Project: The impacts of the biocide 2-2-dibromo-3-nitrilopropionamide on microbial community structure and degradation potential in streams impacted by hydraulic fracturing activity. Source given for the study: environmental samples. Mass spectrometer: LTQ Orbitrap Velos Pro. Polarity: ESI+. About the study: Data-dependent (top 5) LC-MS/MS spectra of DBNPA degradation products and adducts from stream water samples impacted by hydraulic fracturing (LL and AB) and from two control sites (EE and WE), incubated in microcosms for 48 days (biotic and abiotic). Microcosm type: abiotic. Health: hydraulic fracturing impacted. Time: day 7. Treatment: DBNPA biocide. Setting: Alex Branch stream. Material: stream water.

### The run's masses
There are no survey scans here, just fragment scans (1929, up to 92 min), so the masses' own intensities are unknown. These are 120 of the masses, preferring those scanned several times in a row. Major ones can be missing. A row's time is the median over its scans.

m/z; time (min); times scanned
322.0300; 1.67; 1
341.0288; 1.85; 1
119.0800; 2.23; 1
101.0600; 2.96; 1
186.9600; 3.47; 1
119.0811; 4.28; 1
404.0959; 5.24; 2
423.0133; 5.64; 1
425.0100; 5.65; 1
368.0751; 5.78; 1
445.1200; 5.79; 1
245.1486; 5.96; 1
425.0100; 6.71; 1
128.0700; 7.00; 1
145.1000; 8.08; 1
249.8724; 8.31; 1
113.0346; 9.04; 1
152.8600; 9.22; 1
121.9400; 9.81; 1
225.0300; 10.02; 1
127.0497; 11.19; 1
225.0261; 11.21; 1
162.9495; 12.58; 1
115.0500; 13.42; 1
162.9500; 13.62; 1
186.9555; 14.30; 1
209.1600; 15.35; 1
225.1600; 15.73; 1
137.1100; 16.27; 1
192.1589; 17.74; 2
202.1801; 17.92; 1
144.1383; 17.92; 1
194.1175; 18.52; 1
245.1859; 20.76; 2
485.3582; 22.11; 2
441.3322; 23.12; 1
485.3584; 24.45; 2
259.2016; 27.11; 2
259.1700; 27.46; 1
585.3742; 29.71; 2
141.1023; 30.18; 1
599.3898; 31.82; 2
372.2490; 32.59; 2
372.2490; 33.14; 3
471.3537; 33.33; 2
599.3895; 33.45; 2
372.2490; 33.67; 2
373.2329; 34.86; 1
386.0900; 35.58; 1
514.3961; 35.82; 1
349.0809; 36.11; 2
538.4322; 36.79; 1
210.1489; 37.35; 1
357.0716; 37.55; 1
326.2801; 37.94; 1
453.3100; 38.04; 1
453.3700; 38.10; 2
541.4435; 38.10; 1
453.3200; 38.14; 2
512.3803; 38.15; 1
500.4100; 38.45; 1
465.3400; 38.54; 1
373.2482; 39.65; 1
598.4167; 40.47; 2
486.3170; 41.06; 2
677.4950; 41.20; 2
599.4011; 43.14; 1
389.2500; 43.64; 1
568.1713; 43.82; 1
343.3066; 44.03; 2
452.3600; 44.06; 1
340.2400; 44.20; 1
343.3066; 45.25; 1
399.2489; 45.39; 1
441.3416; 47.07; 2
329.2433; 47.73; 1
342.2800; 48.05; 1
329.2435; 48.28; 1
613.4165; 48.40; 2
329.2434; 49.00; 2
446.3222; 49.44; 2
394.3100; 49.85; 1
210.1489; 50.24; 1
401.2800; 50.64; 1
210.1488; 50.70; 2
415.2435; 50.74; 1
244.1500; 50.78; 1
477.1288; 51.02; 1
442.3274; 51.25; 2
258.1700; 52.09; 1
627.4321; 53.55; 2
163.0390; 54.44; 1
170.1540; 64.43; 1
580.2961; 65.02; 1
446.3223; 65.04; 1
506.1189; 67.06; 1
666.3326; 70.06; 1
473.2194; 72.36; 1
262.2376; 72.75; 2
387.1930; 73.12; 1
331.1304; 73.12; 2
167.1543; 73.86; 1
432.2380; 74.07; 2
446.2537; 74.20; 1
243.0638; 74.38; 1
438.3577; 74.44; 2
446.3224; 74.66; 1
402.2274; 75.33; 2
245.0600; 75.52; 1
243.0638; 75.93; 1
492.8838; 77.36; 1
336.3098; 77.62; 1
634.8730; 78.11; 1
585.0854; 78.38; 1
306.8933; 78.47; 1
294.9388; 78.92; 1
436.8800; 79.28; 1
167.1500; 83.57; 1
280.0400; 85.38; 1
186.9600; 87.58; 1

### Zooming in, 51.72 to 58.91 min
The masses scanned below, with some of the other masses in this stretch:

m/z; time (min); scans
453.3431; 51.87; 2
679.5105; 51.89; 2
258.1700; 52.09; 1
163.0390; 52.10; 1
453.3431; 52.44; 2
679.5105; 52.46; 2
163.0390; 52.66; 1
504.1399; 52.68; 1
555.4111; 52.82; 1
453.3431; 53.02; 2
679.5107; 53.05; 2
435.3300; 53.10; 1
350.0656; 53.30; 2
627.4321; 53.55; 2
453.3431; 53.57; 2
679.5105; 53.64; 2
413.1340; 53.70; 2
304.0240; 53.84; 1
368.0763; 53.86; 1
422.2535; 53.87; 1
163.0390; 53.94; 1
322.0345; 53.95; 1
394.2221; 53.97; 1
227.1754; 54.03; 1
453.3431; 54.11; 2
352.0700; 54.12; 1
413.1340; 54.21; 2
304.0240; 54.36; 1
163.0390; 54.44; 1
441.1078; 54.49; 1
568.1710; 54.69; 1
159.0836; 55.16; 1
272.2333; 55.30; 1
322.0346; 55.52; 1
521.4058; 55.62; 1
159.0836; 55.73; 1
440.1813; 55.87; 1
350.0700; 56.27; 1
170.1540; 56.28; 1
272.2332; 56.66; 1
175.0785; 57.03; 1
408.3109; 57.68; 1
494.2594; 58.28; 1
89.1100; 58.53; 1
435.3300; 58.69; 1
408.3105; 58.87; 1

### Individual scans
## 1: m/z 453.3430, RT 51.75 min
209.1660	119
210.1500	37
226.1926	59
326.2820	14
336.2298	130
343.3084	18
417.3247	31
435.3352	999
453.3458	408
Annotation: [M+H]+ of C24H44N4O4; best candidate, uncertain: O=C1CCCCC(=O)NCCCCCCNC(=O)CCCCC(=O)NCCCCCCN1. Confidence 0.64.
Assigned peaks: 453.3458 = precursor; 435.3352 = C24H43N4O3+; 209.1660 = C12H21N2O+
Possible structures for C24H44N4O4 [M+H]+ (probability): O=C1CCCCC(=O)NCCCCCCNC(=O)CCCCC(=O)NCCCCCCN1 (64%); O=C1CCCCCNC(=O)CCCCCNC(=O)CCCCCNC(=O)CCCCCN1 (8%); something else (28%)

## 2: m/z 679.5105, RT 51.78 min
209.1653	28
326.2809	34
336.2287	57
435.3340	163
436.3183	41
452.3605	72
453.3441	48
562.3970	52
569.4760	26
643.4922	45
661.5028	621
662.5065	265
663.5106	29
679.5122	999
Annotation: [M+H]+ of C36H66N6O6; best candidate, uncertain: O=C1CCCCC(=O)NCCCCCCNC(=O)CCCCC(=O)NCCCCCCNC(=O)CCCCC(=O)NCCCCCCN1. Confidence 0.62.
Assigned peaks: 679.5122 = precursor; 661.5028 = C36H65N6O5+; 643.4922 = C36H63N6O4+; 562.3970 = C30H52N5O5+; 453.3441 = C24H45N4O4+; 452.3605 = C24H46N5O3+; 436.3183 = C24H42N3O4+; 435.3340 = C24H43N4O3+; 336.2287 = C18H30N3O3+; 326.2809 = C18H36N3O2+; 209.1653 = C12H21N2O+
Possible structures for C36H66N6O6 [M+H]+ (probability): O=C1CCCCC(=O)NCCCCCCNC(=O)CCCCC(=O)NCCCCCCNC(=O)CCCCC(=O)NCCCCCCN1 (62%); something else (38%)

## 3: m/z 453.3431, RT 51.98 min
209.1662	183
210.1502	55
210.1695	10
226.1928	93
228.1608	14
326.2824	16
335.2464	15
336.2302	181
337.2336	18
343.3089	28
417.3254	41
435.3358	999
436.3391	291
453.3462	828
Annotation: [M+H]+ of C24H44N4O4; best candidate, uncertain: O=C1CCCCC(=O)NCCCCCCNC(=O)CCCCC(=O)NCCCCCCN1. Confidence 0.65. Class: Lactams.
Assigned peaks: 453.3462 = precursor; 435.3358 = C24H43N4O3+; 210.1502 = C12H20NO2+; 209.1662 = C12H21N2O+
Possible structures for C24H44N4O4 [M+H]+ (probability): O=C1CCCCC(=O)NCCCCCCNC(=O)CCCCC(=O)NCCCCCCN1 (65%); O=C1CCCCCNC(=O)CCCCCNC(=O)CCCCCNC(=O)CCCCCN1 (8%); something else (27%)

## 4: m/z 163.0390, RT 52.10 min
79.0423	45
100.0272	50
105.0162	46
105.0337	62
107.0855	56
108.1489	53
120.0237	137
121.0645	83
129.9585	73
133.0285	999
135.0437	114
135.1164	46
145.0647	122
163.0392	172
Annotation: Ion formula probably C9H7O3+. This spectrum alone may not be enough to confirm it. Confidence 0.81.
Assigned peaks: 163.0392 = precursor; 135.0437 = C8H7O2+; 133.0285 = C8H5O2+; 105.0337 = C7H5O+

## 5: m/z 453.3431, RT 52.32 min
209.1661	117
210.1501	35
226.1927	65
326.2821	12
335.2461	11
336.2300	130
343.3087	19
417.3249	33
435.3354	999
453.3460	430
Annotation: [M+H]+ of C24H44N4O4; best candidate, uncertain: O=C1CCCCC(=O)NCCCCCCNC(=O)CCCCC(=O)NCCCCCCN1. Confidence 0.64.
Assigned peaks: 453.3460 = precursor; 435.3354 = C24H43N4O3+; 209.1661 = C12H21N2O+
Possible structures for C24H44N4O4 [M+H]+ (probability): O=C1CCCCC(=O)NCCCCCCNC(=O)CCCCC(=O)NCCCCCCN1 (64%); O=C1CCCCCNC(=O)CCCCCNC(=O)CCCCCNC(=O)CCCCCN1 (8%); something else (28%)

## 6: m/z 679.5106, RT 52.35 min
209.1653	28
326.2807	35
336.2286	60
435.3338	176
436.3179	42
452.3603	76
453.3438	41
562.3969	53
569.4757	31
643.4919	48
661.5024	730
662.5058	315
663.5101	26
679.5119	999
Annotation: [M+H]+ of C36H66N6O6; best candidate, uncertain: O=C1CCCCC(=O)NCCCCCCNC(=O)CCCCC(=O)NCCCCCCNC(=O)CCCCC(=O)NCCCCCCN1. Confidence 0.62.
Assigned peaks: 679.5119 = precursor; 661.5024 = C36H65N6O5+; 643.4919 = C36H63N6O4+; 562.3969 = C30H52N5O5+; 453.3438 = C24H45N4O4+; 452.3603 = C24H46N5O3+; 436.3179 = C24H42N3O4+; 435.3338 = C24H43N4O3+; 336.2286 = C18H30N3O3+; 326.2807 = C18H36N3O2+
Possible structures for C36H66N6O6 [M+H]+ (probability): O=C1CCCCC(=O)NCCCCCCNC(=O)CCCCC(=O)NCCCCCCNC(=O)CCCCC(=O)NCCCCCCN1 (62%); something else (38%)

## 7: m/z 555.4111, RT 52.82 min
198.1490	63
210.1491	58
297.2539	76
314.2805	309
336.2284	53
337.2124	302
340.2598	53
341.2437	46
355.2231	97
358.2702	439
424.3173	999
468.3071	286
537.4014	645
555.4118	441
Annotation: C29H55N4O6+; most likely C29H54N4O6 as [M+H]+. No structure assigned. Confidence 0.98.
Assigned peaks: 555.4118 = precursor; 537.4014 = C29H53N4O5+; 468.3071 = C24H42N3O6+; 424.3173 = C23H42N3O4+; 358.2702 = C18H36N3O4+; 355.2231 = C18H31N2O5+; 341.2437 = C18H33N2O4+; 340.2598 = C18H34N3O3+; 337.2124 = C18H29N2O4+; 336.2284 = C18H30N3O3+; 314.2805 = C17H36N3O2+; 297.2539 = C17H33N2O2+; 210.1491 = C12H20NO2+; 198.1490 = C11H20NO2+

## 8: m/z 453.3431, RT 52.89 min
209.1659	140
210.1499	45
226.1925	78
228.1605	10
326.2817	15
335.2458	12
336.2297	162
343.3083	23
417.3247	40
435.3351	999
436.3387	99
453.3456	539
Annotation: [M+H]+ of C24H44N4O4; best candidate, uncertain: O=C1CCCCC(=O)NCCCCCCNC(=O)CCCCC(=O)NCCCCCCN1. Confidence 0.65. Class: Lactams.
Assigned peaks: 453.3456 = precursor; 435.3351 = C24H43N4O3+; 417.3247 = C24H41N4O2+; 226.1925 = C12H24N3O+; 210.1499 = C12H20NO2+; 209.1659 = C12H21N2O+
Possible structures for C24H44N4O4 [M+H]+ (probability): O=C1CCCCC(=O)NCCCCCCNC(=O)CCCCC(=O)NCCCCCCN1 (65%); O=C1CCCCCNC(=O)CCCCCNC(=O)CCCCCNC(=O)CCCCCN1 (8%); something else (27%)

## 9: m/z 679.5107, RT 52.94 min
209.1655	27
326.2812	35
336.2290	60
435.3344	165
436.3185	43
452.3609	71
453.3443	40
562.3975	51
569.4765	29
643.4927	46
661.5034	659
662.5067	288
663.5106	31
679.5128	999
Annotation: [M+H]+ of C36H66N6O6; best candidate, uncertain: O=C1CCCCC(=O)NCCCCCCNC(=O)CCCCC(=O)NCCCCCCNC(=O)CCCCC(=O)NCCCCCCN1. Confidence 0.62.
Assigned peaks: 679.5128 = precursor; 661.5034 = C36H65N6O5+; 643.4927 = C36H63N6O4+; 562.3975 = C30H52N5O5+; 453.3443 = C24H45N4O4+; 452.3609 = C24H46N5O3+; 436.3185 = C24H42N3O4+; 435.3344 = C24H43N4O3+; 336.2290 = C18H30N3O3+; 326.2812 = C18H36N3O2+; 209.1655 = C12H21N2O+
Possible structures for C36H66N6O6 [M+H]+ (probability): O=C1CCCCC(=O)NCCCCCCNC(=O)CCCCC(=O)NCCCCCCNC(=O)CCCCC(=O)NCCCCCCN1 (62%); something else (38%)

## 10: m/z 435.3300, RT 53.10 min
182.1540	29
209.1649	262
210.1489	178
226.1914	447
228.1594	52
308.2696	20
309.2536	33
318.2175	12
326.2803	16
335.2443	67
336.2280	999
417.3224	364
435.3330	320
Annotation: Ranked ion formulas (unconfirmed): C24H43N4O3+, score 0.57. If right, neutral C24H42N4O3, [M+H]+. If C24H43N4O3+: assigned product ions: 417.3224 C24H41N4O2+, 336.2280 C18H30N3O3+, 335.2443 C18H31N4O2+, 228.1594 C12H22NO3+, 226.1914 C12H24N3O+, 210.1489 C12H20NO2+, 209.1649 C12H21N2O+. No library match.

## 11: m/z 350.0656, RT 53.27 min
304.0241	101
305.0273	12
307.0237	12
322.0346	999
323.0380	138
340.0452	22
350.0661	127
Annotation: Mass differences fit C2H4 to 322.0346, C2H6O to 304.0241. Ranked ion formulas (unconfirmed): C19H12NO6+, score 0.31. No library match.

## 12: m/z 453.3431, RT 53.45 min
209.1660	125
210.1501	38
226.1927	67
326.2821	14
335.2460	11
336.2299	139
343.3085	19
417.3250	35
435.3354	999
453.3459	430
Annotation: [M+H]+ of C24H44N4O4; best candidate, uncertain: O=C1CCCCC(=O)NCCCCCCNC(=O)CCCCC(=O)NCCCCCCN1. Confidence 0.64.
Assigned peaks: 453.3459 = precursor; 435.3354 = C24H43N4O3+; 209.1660 = C12H21N2O+
Possible structures for C24H44N4O4 [M+H]+ (probability): O=C1CCCCC(=O)NCCCCCCNC(=O)CCCCC(=O)NCCCCCCN1 (64%); O=C1CCCCCNC(=O)CCCCCNC(=O)CCCCCNC(=O)CCCCCN1 (8%); something else (28%)

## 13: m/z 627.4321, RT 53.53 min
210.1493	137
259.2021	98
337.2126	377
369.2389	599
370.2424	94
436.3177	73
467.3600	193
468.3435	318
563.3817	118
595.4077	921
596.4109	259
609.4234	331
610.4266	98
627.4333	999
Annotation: C32H59N4O8+; most likely C32H58N4O8 as [M+H]+. No structure assigned. Confidence 0.99. Class: Fatty Acyls.
Assigned peaks: 627.4333 = precursor; 609.4234 = C32H57N4O7+; 595.4077 = C31H55N4O7+; 563.3817 = C30H51N4O6+; 468.3435 = C25H46N3O5+; 436.3177 = C24H42N3O4+; 369.2389 = C19H33N2O5+; 337.2126 = C18H29N2O4+; 259.2021 = C13H27N2O3+; 210.1493 = C12H20NO2+
Possible structures for C32H58N4O8 [M+H]+ (probability): COC(=O)CCCCC(=O)NCCCCCCNC(=O)CCCCC(=O)NCCCCCCNC(=O)CCCCC(=O)OC (in silico) (15%); something else (85%)

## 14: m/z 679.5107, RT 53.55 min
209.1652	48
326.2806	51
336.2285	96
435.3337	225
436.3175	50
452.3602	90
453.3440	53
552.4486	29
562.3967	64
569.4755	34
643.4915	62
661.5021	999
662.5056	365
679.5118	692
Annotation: [M+H]+ of C36H66N6O6; best candidate, uncertain: O=C1CCCCC(=O)NCCCCCCNC(=O)CCCCC(=O)NCCCCCCNC(=O)CCCCC(=O)NCCCCCCN1. Confidence 0.63.
Assigned peaks: 679.5118 = precursor; 661.5021 = C36H65N6O5+; 643.4915 = C36H63N6O4+; 562.3967 = C30H52N5O5+; 453.3440 = C24H45N4O4+; 452.3602 = C24H46N5O3+; 436.3175 = C24H42N3O4+; 435.3337 = C24H43N4O3+; 336.2285 = C18H30N3O3+; 326.2806 = C18H36N3O2+; 209.1652 = C12H21N2O+
Possible structures for C36H66N6O6 [M+H]+ (probability): O=C1CCCCC(=O)NCCCCCCNC(=O)CCCCC(=O)NCCCCCCNC(=O)CCCCC(=O)NCCCCCCN1 (63%); something else (37%)

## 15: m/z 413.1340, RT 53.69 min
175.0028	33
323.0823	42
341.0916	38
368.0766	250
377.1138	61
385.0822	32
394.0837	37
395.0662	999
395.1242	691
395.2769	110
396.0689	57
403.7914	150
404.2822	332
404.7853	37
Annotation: Mass differences fit H2O to 395.1242, C2H7N to 368.0766. No formula scored well. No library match.

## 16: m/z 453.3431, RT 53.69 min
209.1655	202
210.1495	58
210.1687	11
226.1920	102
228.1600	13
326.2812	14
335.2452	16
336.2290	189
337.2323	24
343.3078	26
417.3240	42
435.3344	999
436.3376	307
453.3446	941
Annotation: [M+H]+ of C24H44N4O4; best candidate, uncertain: O=C1CCCCC(=O)NCCCCCCNC(=O)CCCCC(=O)NCCCCCCN1. Confidence 0.65. Class: Lactams.
Assigned peaks: 453.3446 = precursor; 435.3344 = C24H43N4O3+; 417.3240 = C24H41N4O2+; 336.2290 = C18H30N3O3+; 226.1920 = C12H24N3O+; 210.1495 = C12H20NO2+; 209.1655 = C12H21N2O+
Possible structures for C24H44N4O4 [M+H]+ (probability): O=C1CCCCC(=O)NCCCCCCNC(=O)CCCCC(=O)NCCCCCCN1 (65%); O=C1CCCCCNC(=O)CCCCCNC(=O)CCCCCNC(=O)CCCCCN1 (8%); something else (27%)

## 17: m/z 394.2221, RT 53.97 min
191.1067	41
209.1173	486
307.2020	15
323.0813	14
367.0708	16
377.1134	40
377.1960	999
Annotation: [M+NH4]+ of C21H28O6; probably Bisphenol A bis(2,3-dihydroxypropyl) ether, CC(C)(c1ccc(OCC(O)CO)cc1)c1ccc(OCC(O)CO)cc1 or a near isomer. Confidence 0.89.
Assigned peaks: 377.1960 = C21H29O6+; 209.1173 = C12H17O3+; 191.1067 = C12H15O2+
Possible structures for C21H28O6 [M+NH4]+ (probability): Bisphenol A bis(2,3-dihydroxypropyl) ether, CC(C)(c1ccc(OCC(O)CO)cc1)c1ccc(OCC(O)CO)cc1 (34%); something else (66%)

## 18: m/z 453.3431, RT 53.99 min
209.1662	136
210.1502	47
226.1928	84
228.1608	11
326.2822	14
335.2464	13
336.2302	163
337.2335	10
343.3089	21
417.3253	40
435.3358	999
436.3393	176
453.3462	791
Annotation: [M+H]+ of C24H44N4O4; best candidate, uncertain: O=C1CCCCC(=O)NCCCCCCNC(=O)CCCCC(=O)NCCCCCCN1. Confidence 0.65. Class: Lactams.
Assigned peaks: 453.3462 = precursor; 435.3358 = C24H43N4O3+; 210.1502 = C12H20NO2+; 209.1662 = C12H21N2O+
Possible structures for C24H44N4O4 [M+H]+ (probability): O=C1CCCCC(=O)NCCCCCCNC(=O)CCCCC(=O)NCCCCCCN1 (65%); O=C1CCCCCNC(=O)CCCCCNC(=O)CCCCCNC(=O)CCCCCN1 (8%); something else (27%)

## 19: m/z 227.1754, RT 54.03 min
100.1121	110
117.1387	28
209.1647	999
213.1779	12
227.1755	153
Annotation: C12H23N2O2+; most likely C12H22N2O2 as [M+H]+. No structure assigned. Confidence 0.80.
Assigned peaks: 227.1755 = precursor; 209.1647 = C12H21N2O+; 100.1121 = C6H14N+
Possible structures for C12H22N2O2 [M+H]+ (probability): 1,8-diazacyclotetradecane-2,7-dione, O=C1CCCCC(=O)NCCCCCCN1 (23%); something else (77%)

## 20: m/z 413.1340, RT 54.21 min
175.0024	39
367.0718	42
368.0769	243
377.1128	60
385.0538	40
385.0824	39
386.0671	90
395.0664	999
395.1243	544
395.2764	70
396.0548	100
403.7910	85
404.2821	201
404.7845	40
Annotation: Mass differences fit H2O to 395.1243, C2H7N to 368.0769. No formula scored well. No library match.

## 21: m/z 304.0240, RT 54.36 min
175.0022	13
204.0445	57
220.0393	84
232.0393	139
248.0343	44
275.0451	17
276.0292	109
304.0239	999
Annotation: Reads as metal adduct ion. Confidence 0.57.

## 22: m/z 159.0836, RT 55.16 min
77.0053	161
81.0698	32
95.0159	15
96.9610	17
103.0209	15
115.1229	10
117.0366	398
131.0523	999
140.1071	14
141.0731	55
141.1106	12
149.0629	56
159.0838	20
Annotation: C8H15OS+; most likely C8H14OS as [M+H]+. No structure assigned. Confidence 0.74.
Assigned peaks: 159.0838 = precursor; 141.0731 = C8H13S+; 131.0523 = C6H11OS+; 117.0366 = C5H9OS+; 77.0053 = C2H5OS+

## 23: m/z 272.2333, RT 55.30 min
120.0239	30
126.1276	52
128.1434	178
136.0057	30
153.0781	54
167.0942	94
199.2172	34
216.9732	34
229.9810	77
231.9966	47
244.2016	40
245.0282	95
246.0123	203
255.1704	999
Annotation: No formula scored well. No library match.

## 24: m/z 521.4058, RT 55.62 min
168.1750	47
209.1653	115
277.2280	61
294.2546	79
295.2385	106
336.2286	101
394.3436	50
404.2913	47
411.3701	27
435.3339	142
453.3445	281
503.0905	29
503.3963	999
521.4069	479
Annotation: C29H53N4O4+; most likely C29H52N4O4 as [M+H]+. No structure assigned. Confidence 0.82.
Assigned peaks: 521.4069 = precursor; 503.3963 = C29H51N4O3+; 453.3445 = C24H45N4O4+; 435.3339 = C24H43N4O3+; 404.2913 = C23H38N3O3+; 394.3436 = C23H44N3O2+; 336.2286 = C18H30N3O3+; 295.2385 = C17H31N2O2+; 294.2546 = C17H32N3O+; 277.2280 = C17H29N2O+; 209.1653 = C12H21N2O+; 168.1750 = C11H22N+

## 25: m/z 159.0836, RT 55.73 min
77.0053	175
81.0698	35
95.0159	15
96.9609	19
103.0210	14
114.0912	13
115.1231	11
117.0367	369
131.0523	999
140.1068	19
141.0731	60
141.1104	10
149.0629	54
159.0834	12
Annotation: C8H15OS+; most likely C8H14OS as [M+H]+. No structure assigned. Confidence 0.74.
Assigned peaks: 159.0834 = precursor; 141.0731 = C8H13S+; 131.0523 = C6H11OS+; 117.0367 = C5H9OS+; 77.0053 = C2H5OS+

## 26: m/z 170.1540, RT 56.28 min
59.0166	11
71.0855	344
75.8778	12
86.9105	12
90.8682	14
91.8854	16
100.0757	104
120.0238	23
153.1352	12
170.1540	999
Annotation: C10H20NO+; most likely C10H19NO as [M+H]+. No structure assigned. Confidence 0.82.
Assigned peaks: 170.1540 = precursor; 100.0757 = C5H10NO+; 71.0855 = C5H11+

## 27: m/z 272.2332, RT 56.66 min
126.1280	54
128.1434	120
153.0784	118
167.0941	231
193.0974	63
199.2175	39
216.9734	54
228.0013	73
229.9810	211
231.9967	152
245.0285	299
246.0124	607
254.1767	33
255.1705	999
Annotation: No formula scored well. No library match.

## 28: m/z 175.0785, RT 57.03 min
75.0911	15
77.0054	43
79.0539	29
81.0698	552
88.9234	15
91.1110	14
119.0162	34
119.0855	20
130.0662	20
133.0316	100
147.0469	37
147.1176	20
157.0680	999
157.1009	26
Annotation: C8H15O2S+; most likely C8H14O2S as [M+H]+. No structure assigned. Confidence 0.82.
Assigned peaks: 157.0680 = C8H13OS+; 133.0316 = C5H9O2S+; 81.0698 = C6H9+; 77.0054 = C2H5OS+

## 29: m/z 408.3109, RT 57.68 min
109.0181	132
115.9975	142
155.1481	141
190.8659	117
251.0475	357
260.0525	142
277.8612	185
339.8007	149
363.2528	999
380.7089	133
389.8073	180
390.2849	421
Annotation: Ion formula probably C24H42NO4+.

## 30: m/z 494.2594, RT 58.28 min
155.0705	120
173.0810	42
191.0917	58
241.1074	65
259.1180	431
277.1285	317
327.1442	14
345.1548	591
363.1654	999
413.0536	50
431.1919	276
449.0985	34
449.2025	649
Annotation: Mass differences fit C2H7N to 449.2025. Ranked ion formulas (unconfirmed): C22H40NO11+, score 0.56. If C22H40NO11+: assigned ions: 449.2025 C20H33O11+, 431.1919 C20H31O10+, 363.1654 C16H27O9+, 345.1548 C16H25O8+, 277.1285 C12H21O7+, 259.1180 C12H19O6+, 241.1074 C12H17O5+, 191.0917 C8H15O5+, 173.0810 C8H13O4+, 155.0705 C8H11O3+. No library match.

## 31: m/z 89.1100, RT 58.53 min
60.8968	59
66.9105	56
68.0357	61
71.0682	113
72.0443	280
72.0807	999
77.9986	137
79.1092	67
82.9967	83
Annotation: No formula scored well. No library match.

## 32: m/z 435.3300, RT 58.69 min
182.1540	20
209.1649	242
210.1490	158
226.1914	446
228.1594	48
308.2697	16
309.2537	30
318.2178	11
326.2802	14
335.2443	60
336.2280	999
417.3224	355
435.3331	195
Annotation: Ranked ion formulas (unconfirmed): C24H43N4O3+, score 0.57. If right, neutral C24H42N4O3, [M+H]+. If C24H43N4O3+: fragments: 417.3224 C24H41N4O2+, 336.2280 C18H30N3O3+, 335.2443 C18H31N4O2+, 228.1594 C12H22NO3+, 226.1914 C12H24N3O+, 210.1490 C12H20NO2+, 209.1649 C12H21N2O+. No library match.

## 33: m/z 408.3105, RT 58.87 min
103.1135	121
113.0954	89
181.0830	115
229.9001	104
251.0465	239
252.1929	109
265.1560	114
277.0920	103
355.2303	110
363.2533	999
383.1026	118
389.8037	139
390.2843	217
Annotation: Ion formula probably C24H42NO4+.

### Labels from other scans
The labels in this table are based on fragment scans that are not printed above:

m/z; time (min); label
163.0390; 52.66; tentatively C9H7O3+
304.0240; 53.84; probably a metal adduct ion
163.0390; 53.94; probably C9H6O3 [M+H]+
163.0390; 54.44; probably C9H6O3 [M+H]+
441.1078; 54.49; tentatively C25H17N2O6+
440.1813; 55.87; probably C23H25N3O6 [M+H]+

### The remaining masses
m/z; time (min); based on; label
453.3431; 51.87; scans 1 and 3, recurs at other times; tentatively O=C1CCCCC(=O)NCCCCCCNC(=O)CCCCC(=O)NCCCCCCN1, C24H44N4O4 [M+H]+, usually a lab contaminant (perhaps background, or a peak's tail)
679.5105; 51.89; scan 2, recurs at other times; tentatively O=C1CCCCC(=O)NCCCCCCNC(=O)CCCCC(=O)NCCCCCCNC(=O)CCCCC(=O)NCCCCCCN1, C36H66N6O6 [M+H]+, usually a lab contaminant (perhaps background, or a peak's tail)
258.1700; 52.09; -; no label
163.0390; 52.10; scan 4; tentatively C9H7O3+
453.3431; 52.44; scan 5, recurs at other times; tentatively O=C1CCCCC(=O)NCCCCCCNC(=O)CCCCC(=O)NCCCCCCN1, C24H44N4O4 [M+H]+, usually a lab contaminant (perhaps background, or a peak's tail)
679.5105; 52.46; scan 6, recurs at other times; tentatively O=C1CCCCC(=O)NCCCCCCNC(=O)CCCCC(=O)NCCCCCCNC(=O)CCCCC(=O)NCCCCCCN1, C36H66N6O6 [M+H]+, usually a lab contaminant (perhaps background, or a peak's tail)
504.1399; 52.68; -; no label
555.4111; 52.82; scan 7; probably C29H54N4O6 [M+H]+
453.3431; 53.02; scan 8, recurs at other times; tentatively O=C1CCCCC(=O)NCCCCCCNC(=O)CCCCC(=O)NCCCCCCN1, C24H44N4O4 [M+H]+, usually a lab contaminant (perhaps background, or a peak's tail)
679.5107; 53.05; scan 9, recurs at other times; tentatively O=C1CCCCC(=O)NCCCCCCNC(=O)CCCCC(=O)NCCCCCCNC(=O)CCCCC(=O)NCCCCCCN1, C36H66N6O6 [M+H]+, usually a lab contaminant (perhaps background, or a peak's tail)
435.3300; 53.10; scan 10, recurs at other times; no label (perhaps background, or a peak's tail)
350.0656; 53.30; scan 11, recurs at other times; no label (perhaps background, or a peak's tail)
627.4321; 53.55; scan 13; probably C32H58N4O8 [M+H]+
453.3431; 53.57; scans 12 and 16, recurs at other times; tentatively O=C1CCCCC(=O)NCCCCCCNC(=O)CCCCC(=O)NCCCCCCN1, C24H44N4O4 [M+H]+, usually a lab contaminant (perhaps background, or a peak's tail)
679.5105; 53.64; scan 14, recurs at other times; tentatively O=C1CCCCC(=O)NCCCCCCNC(=O)CCCCC(=O)NCCCCCCNC(=O)CCCCC(=O)NCCCCCCN1, C36H66N6O6 [M+H]+, usually a lab contaminant (perhaps background, or a peak's tail)
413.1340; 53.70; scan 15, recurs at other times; no label (perhaps background, or a peak's tail)
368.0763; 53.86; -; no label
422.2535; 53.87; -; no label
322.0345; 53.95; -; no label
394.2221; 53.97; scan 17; likely Bisphenol A bis(2,3-dihydroxypropyl) ether or an isomer, C21H28O6 [M+NH4]+, usually a lab contaminant
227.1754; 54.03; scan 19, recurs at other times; probably C12H22N2O2 [M+H]+ (perhaps background, or a peak's tail)
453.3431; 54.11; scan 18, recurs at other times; tentatively O=C1CCCCC(=O)NCCCCCCNC(=O)CCCCC(=O)NCCCCCCN1, C24H44N4O4 [M+H]+, usually a lab contaminant (perhaps background, or a peak's tail)
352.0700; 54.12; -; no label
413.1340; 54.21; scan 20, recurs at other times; no label (perhaps background, or a peak's tail)
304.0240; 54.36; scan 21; probably a metal adduct ion
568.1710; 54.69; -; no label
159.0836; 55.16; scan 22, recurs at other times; probably C8H14OS [M+H]+ (perhaps background, or a peak's tail)
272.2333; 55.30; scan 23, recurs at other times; no label (perhaps background, or a peak's tail)
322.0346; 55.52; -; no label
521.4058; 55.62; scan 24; probably C29H52N4O4 [M+H]+
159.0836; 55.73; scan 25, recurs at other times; probably C8H14OS [M+H]+ (perhaps background, or a peak's tail)
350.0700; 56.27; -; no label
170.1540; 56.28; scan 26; probably C10H19NO [M+H]+
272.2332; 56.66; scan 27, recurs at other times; no label (perhaps background, or a peak's tail)
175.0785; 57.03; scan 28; probably C8H14O2S [M+H]+
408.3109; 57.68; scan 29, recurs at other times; tentatively C24H42NO4+ (perhaps background, or a peak's tail)
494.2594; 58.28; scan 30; no label
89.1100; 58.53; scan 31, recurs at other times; no label (perhaps background, or a peak's tail)
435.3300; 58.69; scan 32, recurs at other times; no label (perhaps background, or a peak's tail)
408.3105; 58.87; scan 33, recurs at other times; tentatively C24H42NO4+ (perhaps background, or a peak's tail)